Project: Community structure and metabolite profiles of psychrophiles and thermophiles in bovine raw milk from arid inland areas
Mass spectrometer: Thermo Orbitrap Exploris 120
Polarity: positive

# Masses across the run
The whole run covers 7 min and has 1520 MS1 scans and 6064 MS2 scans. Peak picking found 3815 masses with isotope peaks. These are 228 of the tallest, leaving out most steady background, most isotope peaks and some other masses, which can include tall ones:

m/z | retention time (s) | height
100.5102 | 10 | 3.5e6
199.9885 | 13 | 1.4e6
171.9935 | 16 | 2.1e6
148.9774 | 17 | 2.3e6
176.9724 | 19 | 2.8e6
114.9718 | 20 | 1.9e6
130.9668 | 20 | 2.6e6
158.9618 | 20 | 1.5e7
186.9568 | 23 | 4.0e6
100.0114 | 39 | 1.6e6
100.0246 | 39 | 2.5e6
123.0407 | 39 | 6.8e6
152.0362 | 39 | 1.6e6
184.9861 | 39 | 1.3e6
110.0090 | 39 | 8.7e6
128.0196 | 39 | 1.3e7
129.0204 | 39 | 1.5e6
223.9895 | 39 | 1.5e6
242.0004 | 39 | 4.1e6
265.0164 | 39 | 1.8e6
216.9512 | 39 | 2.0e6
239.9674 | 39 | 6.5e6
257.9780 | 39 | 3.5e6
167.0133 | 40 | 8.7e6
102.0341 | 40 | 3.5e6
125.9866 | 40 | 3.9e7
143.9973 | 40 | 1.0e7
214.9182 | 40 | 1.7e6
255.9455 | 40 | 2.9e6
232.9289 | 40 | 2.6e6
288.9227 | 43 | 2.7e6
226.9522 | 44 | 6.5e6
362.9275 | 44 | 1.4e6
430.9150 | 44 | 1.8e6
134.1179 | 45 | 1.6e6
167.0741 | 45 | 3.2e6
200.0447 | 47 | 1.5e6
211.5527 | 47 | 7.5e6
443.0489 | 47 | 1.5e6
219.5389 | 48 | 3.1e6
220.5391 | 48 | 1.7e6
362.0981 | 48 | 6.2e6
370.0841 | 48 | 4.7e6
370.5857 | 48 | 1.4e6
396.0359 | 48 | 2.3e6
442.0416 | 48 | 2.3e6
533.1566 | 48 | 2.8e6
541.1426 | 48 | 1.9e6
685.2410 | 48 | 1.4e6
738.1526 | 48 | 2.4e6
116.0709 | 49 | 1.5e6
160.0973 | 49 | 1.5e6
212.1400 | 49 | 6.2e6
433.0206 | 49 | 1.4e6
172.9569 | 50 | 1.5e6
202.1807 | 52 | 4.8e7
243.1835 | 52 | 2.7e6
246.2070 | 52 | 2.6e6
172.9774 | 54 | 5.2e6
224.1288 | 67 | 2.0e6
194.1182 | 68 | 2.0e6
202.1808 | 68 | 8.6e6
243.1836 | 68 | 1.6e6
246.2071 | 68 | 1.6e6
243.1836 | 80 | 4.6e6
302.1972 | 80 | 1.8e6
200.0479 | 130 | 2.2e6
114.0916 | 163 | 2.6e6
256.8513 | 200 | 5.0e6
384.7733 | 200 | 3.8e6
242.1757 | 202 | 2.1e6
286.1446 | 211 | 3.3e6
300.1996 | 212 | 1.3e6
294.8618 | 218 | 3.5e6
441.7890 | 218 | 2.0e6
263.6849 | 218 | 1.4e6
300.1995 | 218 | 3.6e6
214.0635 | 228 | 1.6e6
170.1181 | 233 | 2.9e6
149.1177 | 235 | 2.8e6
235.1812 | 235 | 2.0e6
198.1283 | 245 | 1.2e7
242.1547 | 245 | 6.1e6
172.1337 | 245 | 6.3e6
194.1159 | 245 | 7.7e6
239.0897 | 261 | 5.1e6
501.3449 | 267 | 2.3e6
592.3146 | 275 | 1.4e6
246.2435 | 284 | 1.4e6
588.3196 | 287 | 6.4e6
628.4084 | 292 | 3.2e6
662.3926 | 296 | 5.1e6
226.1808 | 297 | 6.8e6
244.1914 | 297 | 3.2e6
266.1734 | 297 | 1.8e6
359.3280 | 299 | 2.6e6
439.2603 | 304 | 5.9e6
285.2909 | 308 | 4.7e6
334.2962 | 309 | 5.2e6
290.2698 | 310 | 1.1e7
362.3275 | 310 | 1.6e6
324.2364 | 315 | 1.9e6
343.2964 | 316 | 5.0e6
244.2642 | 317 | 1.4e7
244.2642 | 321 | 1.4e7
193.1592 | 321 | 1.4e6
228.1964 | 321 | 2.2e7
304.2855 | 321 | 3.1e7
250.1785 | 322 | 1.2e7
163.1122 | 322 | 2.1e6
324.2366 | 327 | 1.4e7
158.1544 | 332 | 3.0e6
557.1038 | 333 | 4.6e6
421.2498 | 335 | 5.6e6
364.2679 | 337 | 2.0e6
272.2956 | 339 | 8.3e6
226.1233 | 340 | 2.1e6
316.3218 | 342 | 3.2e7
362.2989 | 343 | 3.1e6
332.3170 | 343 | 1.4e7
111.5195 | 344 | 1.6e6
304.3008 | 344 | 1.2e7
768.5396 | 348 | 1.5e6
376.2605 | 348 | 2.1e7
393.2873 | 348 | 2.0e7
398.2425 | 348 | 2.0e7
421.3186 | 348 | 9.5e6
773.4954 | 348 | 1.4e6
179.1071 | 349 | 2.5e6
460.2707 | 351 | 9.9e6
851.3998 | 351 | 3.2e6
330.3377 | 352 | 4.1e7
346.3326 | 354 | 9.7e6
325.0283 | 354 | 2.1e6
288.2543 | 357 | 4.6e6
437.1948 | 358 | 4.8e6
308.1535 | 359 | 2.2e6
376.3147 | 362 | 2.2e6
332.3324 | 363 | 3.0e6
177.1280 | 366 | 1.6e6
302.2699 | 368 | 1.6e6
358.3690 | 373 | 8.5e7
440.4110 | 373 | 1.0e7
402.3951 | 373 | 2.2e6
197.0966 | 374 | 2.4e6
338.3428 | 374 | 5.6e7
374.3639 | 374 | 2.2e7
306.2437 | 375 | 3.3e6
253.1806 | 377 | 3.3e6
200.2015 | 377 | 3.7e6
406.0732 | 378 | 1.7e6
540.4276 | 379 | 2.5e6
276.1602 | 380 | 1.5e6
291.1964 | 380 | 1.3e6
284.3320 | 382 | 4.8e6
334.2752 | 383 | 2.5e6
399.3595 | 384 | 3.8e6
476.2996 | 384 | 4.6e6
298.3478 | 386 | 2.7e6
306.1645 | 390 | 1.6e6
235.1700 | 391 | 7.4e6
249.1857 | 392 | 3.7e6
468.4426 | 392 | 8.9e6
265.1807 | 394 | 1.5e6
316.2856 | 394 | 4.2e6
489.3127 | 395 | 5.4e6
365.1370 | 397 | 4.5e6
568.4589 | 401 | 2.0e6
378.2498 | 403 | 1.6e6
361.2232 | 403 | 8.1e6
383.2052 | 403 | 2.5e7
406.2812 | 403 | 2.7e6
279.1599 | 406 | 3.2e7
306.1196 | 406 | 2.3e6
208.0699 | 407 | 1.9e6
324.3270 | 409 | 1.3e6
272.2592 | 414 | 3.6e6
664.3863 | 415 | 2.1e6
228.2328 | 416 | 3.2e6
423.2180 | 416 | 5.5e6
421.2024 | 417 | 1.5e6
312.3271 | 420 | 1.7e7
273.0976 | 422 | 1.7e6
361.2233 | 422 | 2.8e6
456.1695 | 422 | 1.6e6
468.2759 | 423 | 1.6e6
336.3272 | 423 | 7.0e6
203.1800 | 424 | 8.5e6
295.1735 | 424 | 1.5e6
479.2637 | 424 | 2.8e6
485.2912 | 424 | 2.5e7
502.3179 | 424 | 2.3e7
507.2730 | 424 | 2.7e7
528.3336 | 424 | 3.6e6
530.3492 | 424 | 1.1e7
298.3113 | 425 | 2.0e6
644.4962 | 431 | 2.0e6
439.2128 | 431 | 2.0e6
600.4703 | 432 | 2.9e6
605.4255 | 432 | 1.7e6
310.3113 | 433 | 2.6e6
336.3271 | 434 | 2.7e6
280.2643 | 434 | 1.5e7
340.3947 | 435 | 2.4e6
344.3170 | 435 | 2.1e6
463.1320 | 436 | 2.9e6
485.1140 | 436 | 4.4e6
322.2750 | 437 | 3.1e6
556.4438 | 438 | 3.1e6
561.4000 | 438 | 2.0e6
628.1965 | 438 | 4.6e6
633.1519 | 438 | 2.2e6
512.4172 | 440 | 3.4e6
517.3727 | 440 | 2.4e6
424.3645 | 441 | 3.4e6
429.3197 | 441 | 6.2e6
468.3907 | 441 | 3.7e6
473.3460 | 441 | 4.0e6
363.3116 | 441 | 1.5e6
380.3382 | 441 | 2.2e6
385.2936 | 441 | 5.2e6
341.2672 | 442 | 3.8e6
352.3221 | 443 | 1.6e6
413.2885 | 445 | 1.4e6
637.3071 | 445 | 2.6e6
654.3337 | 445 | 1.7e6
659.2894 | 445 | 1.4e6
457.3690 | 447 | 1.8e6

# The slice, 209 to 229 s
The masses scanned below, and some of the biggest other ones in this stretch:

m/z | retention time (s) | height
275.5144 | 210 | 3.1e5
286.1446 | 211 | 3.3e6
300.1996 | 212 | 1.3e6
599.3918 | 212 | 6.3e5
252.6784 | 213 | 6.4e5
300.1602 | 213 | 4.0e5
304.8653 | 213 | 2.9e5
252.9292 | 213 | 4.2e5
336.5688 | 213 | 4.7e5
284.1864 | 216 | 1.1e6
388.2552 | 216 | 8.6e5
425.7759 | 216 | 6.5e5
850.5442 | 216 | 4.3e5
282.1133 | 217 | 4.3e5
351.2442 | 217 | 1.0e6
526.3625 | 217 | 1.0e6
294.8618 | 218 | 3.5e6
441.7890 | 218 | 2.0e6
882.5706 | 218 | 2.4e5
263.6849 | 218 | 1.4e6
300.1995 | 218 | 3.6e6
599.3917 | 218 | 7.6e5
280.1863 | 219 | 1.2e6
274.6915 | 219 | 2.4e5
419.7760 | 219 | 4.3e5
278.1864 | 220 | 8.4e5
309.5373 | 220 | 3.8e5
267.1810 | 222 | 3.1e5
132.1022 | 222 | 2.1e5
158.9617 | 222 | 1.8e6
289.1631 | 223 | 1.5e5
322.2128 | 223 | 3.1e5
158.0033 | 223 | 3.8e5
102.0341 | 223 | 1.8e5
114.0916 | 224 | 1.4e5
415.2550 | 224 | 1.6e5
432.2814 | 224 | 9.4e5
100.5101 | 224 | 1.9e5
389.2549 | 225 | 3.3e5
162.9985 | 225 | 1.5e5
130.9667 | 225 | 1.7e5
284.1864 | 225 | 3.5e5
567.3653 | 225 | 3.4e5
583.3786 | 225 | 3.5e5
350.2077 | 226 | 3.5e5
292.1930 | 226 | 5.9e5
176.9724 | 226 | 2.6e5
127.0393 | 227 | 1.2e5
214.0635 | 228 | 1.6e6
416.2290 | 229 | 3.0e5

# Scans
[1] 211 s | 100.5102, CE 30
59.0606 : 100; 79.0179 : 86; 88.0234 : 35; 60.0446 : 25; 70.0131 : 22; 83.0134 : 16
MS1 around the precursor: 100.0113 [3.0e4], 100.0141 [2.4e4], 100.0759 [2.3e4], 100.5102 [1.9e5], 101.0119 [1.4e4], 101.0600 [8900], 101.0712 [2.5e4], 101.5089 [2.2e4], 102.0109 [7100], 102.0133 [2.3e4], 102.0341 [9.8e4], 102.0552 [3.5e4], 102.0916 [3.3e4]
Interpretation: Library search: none. Formula: undetermined.

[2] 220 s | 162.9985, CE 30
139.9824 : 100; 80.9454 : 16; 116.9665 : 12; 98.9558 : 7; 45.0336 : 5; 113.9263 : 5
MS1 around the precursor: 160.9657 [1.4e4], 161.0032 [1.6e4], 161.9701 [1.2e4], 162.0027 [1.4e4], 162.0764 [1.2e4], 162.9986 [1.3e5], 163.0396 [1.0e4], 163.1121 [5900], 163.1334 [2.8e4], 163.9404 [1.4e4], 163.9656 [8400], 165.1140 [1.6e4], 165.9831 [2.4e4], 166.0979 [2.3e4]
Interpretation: Reads as inorganic or metal-containing ion.

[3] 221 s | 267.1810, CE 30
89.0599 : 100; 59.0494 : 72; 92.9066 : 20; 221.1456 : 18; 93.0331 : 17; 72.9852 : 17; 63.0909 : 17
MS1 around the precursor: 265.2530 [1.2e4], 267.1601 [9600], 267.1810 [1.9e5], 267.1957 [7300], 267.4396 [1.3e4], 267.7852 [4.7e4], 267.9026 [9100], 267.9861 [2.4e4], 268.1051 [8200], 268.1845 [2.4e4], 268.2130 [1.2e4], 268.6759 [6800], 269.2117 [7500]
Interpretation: Best ion formula, uncertain: C12H27O6+.
Structure candidates for C12H26O6 [M+H]+, most likely first: 0.12 2,5,8,11,14,17-Hexaoxaoctadecane, COCCOCCOCCOCCOCCOC; 0.05 3-[2,3-bis(3-hydroxypropoxy)propoxy]propan-1-ol, OCCCOCC(COCCCO)OCCCO; 0.03 1,2,3,4,5,6-hexamethoxyhexane, COCC(OC)C(OC)C(OC)C(COC)OC; 0.80 not listed
Peak formulas, by exact mass: 59.0494 = C3H7O+; 89.0599 = C4H9O2+ (loss of C8H18O4); 93.0331 = C6H5O+

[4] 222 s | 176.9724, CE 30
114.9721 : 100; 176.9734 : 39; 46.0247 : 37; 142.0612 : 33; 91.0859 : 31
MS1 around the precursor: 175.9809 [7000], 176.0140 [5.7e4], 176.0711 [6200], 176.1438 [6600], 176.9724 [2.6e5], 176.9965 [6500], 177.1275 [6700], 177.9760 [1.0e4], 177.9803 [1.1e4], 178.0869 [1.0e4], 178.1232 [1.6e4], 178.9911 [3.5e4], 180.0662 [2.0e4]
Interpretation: Reads as inorganic or metal-containing ion. This scan alone may not settle the call.

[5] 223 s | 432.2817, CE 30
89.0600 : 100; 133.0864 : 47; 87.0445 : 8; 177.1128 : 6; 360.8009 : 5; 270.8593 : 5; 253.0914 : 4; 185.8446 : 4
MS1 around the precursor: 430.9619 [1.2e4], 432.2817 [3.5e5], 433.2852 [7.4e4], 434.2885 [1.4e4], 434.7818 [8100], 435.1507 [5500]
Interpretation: [M+NH4]+ of C18H38O10, probably Nonaethylene glycol, OCCOCCOCCOCCOCCOCCOCCOCCOCCO. Likely class: Organooxygen compounds.
Structure candidates for C18H38O10 [M+NH4]+, most likely first: 0.86 Nonaethylene glycol, OCCOCCOCCOCCOCCOCCOCCOCCOCCO; 0.14 not listed
Peak formulas, by exact mass: 87.0445 = C4H7O2+; 89.0600 = C4H9O2+ (piece *CCOCCO); 133.0864 = C6H13O3+ (piece *CCOCCOCCO); 177.1128 = C8H17O4+ (piece *CCOCCOCCOCCO)

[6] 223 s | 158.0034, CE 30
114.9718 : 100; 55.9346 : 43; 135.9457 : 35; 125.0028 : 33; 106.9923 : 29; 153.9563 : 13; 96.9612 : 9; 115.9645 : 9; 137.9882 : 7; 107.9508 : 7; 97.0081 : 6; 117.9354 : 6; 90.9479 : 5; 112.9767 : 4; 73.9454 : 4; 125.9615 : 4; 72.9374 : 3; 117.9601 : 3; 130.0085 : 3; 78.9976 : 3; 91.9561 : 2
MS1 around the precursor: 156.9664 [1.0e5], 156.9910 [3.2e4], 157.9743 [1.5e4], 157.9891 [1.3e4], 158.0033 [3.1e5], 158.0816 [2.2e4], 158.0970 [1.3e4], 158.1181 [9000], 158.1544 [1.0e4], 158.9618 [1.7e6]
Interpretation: Reads as inorganic or metal-containing ion.

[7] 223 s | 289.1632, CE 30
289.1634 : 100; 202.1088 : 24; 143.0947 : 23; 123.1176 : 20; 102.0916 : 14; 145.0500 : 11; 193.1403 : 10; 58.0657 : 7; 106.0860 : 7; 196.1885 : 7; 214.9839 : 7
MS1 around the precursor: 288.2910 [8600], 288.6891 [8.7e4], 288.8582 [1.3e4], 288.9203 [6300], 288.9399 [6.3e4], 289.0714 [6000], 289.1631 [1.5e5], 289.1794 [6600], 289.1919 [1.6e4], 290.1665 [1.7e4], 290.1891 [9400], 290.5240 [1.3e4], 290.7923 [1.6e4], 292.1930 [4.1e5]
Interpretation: Composition C12H26NaO6+; not identified further. This ion alone may not settle the call. The spectrum may be mixed.

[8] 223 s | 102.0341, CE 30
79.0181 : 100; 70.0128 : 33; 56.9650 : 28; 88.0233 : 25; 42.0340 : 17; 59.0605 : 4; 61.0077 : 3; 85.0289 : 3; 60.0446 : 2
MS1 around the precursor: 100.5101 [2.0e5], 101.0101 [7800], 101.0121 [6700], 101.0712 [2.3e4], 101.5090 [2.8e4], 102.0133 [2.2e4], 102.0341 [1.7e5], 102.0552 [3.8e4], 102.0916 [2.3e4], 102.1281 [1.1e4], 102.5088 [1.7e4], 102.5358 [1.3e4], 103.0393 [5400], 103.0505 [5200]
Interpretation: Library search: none. Formula: undetermined.

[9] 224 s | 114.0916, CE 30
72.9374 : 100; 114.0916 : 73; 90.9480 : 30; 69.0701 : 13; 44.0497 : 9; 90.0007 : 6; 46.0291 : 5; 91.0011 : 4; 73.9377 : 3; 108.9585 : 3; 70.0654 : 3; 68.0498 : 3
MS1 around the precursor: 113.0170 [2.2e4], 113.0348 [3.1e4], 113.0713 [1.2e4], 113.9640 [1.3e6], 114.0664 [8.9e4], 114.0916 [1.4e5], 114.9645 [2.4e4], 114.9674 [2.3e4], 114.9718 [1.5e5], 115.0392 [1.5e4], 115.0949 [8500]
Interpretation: Best ion formula, uncertain: C6H12NO+. The spectrum may be mixed.

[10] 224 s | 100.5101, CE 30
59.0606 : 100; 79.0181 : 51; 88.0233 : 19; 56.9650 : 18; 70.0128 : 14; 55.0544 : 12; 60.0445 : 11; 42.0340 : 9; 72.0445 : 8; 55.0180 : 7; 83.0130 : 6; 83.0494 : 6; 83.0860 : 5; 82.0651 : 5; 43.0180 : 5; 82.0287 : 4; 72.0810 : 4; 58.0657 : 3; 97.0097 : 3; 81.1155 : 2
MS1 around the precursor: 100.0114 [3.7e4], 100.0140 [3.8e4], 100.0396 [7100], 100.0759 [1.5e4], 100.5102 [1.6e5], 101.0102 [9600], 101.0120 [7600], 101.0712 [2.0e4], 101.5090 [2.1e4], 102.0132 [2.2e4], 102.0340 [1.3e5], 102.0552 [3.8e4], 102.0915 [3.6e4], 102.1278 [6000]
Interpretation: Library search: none. Formula: undetermined.

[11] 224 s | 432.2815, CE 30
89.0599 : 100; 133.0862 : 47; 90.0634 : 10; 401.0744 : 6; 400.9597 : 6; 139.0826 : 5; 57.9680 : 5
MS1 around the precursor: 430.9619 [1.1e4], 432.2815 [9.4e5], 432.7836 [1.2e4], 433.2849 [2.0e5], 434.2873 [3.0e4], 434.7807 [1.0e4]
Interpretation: [M+NH4]+ of C18H38O10, probably Nonaethylene glycol, OCCOCCOCCOCCOCCOCCOCCOCCOCCO. Likely class: Organooxygen compounds.
Structure candidates for C18H38O10 [M+NH4]+, most likely first: 0.83 Nonaethylene glycol, OCCOCCOCCOCCOCCOCCOCCOCCOCCO; 0.17 not listed
Peak formulas, by exact mass: 89.0599 = C4H9O2+ (piece *CCOCCO); 133.0862 = C6H13O3+ (piece *CCOCCOCCO)

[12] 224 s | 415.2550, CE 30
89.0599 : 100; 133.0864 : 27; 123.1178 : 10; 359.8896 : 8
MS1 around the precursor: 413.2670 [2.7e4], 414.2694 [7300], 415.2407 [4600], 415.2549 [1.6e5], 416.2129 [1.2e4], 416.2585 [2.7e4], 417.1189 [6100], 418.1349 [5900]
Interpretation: Appears at about the same time as scan 5, and the two masses fit one molecule, C18H38O10, as [M+NH4]+ there and [M+H]+ here. Tentatively Nonaethylene glycol, OCCOCCOCCOCCOCCOCCOCCOCCOCCO (C18H38O10, [M+H]+). Likely class: Organooxygen compounds.
Structure candidates for C18H38O10 [M+H]+, most likely first: 0.57 Nonaethylene glycol, OCCOCCOCCOCCOCCOCCOCCOCCOCCO; 0.43 not listed
Peak formulas, by exact mass: 89.0599 = C4H9O2+; 123.1178 = C9H15+; 133.0864 = C6H13O3+

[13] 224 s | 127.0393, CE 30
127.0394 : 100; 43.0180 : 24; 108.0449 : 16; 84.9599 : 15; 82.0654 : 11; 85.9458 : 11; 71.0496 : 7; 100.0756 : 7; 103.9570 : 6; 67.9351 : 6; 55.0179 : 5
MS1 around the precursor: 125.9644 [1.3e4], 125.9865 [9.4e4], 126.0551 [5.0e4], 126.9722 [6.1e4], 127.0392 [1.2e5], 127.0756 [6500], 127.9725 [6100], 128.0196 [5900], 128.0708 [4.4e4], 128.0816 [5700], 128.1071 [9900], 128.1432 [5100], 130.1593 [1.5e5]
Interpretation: Composition C6H7O3+; not identified further.

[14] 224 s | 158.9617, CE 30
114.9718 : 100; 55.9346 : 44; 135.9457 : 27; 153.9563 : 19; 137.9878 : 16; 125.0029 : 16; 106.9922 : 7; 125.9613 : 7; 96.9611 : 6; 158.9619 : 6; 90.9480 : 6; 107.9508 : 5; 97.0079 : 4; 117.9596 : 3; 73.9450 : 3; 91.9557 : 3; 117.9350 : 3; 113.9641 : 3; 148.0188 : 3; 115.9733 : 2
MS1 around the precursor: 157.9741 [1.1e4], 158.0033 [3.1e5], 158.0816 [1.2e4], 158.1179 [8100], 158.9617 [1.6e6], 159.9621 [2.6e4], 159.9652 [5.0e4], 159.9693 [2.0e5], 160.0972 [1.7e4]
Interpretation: Reads as salt cluster ion.

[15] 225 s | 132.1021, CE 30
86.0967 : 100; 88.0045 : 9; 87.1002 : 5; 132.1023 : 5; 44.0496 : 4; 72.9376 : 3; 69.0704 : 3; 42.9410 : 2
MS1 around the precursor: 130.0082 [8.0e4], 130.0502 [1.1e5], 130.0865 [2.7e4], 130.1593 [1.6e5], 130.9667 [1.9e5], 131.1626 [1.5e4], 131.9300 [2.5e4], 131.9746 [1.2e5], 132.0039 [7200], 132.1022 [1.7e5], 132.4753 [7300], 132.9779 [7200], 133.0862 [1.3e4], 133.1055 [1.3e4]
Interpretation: [M+H]+ of C6H13NO2; probably Leucine, CC(C)CC(N)C(=O)O or a near isomer. Likely class: Carboxylic acids and derivatives.
Peak formulas, by exact mass: 86.0967 = C5H12N+ (loss of CH2O2); 132.1023 = C6H14NO2+ precursor

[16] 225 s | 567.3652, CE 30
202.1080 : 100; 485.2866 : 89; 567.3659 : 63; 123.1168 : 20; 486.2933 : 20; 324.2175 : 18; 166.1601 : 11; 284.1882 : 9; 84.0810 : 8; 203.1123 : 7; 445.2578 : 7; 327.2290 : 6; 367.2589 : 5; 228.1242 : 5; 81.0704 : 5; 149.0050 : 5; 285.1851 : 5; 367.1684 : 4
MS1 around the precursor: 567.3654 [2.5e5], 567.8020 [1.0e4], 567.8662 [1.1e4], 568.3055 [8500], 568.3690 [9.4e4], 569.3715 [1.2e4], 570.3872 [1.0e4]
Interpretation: Likely formula C30H50N2O8 ([M+H]+, ion C30H51N2O8+).
Peak formulas, by exact mass: 81.0704 = C6H9+; 84.0810 = C5H10N+; 123.1168 = C9H15+; 166.1601 = C11H20N+; 202.1080 = C9H16NO4+; 228.1242 = C11H18NO4+; 285.1851 = C19H25O2+; 324.2175 = C18H30NO4+; 327.2290 = C17H31N2O4+; 485.2866 = C24H41N2O8+ (loss of C6H10); 567.3659 = C30H51N2O8+ precursor

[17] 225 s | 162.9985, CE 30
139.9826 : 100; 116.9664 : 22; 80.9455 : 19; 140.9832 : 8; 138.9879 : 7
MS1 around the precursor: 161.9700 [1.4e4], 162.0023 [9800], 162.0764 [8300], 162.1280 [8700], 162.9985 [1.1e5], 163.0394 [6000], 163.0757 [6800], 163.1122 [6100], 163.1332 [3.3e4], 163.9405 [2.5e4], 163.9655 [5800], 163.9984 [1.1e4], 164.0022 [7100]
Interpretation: Reads as inorganic or metal-containing ion.

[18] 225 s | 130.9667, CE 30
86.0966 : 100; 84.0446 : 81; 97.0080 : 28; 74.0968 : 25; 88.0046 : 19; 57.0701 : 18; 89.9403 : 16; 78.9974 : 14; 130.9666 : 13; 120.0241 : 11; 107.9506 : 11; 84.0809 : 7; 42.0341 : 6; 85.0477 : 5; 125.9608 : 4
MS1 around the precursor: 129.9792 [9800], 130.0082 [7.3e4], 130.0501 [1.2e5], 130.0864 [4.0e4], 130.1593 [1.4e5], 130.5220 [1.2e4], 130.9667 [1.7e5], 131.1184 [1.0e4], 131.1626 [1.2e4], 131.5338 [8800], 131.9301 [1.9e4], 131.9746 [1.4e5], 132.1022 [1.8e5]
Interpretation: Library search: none. Formula: undetermined.

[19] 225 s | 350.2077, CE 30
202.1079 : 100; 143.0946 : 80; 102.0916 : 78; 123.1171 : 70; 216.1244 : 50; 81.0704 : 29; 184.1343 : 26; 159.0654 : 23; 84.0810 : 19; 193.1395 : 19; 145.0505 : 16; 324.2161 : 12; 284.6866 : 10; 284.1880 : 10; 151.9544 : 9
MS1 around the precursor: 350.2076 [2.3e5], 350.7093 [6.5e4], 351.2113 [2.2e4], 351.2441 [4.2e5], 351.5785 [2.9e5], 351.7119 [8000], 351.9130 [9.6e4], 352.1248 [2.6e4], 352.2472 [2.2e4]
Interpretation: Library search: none. Formula candidates: C18H28N3O4+ 0.28. Small ions: 159.0654 C7H11O4+, 123.1171 C9H15+, 102.0916 C5H12NO+, 84.0810 C5H10N+, 81.0704 C6H9+.

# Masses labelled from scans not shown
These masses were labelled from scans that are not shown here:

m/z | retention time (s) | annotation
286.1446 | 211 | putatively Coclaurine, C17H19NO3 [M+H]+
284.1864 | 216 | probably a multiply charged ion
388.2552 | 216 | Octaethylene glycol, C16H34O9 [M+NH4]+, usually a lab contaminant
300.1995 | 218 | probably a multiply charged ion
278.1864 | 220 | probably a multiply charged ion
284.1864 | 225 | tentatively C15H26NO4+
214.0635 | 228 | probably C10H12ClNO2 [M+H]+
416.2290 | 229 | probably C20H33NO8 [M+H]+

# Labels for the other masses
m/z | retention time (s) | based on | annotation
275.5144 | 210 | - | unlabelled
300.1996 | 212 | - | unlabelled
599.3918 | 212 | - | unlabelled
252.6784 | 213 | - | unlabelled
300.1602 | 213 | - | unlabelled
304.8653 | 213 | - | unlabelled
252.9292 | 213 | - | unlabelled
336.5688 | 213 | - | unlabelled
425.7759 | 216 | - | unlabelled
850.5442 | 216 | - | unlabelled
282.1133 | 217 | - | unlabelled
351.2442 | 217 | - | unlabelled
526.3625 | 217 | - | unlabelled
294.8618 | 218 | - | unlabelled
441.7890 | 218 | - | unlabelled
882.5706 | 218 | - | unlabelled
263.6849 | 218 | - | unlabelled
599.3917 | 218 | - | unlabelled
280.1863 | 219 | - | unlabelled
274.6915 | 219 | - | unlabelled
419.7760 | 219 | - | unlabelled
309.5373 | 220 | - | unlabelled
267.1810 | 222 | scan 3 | tentatively C12H27O6+
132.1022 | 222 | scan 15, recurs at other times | likely Leucine or an isomer, C6H13NO2 [M+H]+ (perhaps background, or a peak's tail)
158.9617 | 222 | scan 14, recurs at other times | probably a salt cluster ion (perhaps background, or a peak's tail)
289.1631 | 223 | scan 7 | probably C12H26NaO6+ (the spectrum may be mixed)
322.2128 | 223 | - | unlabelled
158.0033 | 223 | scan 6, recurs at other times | probably an inorganic or metal-containing ion (perhaps background, or a peak's tail)
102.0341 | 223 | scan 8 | unlabelled
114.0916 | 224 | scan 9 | tentatively C6H12NO+ (the spectrum may be mixed)
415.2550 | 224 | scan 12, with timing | probably [M+H]+ of the molecule that gives 432.2814 (likely Nonaethylene glycol), usually a lab contaminant
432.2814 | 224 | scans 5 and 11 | likely Nonaethylene glycol, C18H38O10 [M+NH4]+, usually a lab contaminant
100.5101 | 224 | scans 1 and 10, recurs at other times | unlabelled (perhaps background, or a peak's tail)
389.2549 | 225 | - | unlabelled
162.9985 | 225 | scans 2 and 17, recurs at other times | probably an inorganic or metal-containing ion (perhaps background, or a peak's tail)
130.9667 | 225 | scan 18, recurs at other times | unlabelled (perhaps background, or a peak's tail)
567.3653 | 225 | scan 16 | probably C30H50N2O8 [M+H]+
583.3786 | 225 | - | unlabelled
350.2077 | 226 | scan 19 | unlabelled
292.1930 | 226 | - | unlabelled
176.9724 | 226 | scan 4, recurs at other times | probably an inorganic or metal-containing ion (perhaps background, or a peak's tail)
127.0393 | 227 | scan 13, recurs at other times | probably C6H7O3+ (perhaps background, or a peak's tail)

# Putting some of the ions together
- At 224 s, 2 masses probably come from one molecule, likely Nonaethylene glycol (C18H38O10), usually a lab contaminant: 432.2814 [M+NH4]+ and 415.2550 [M+H]+.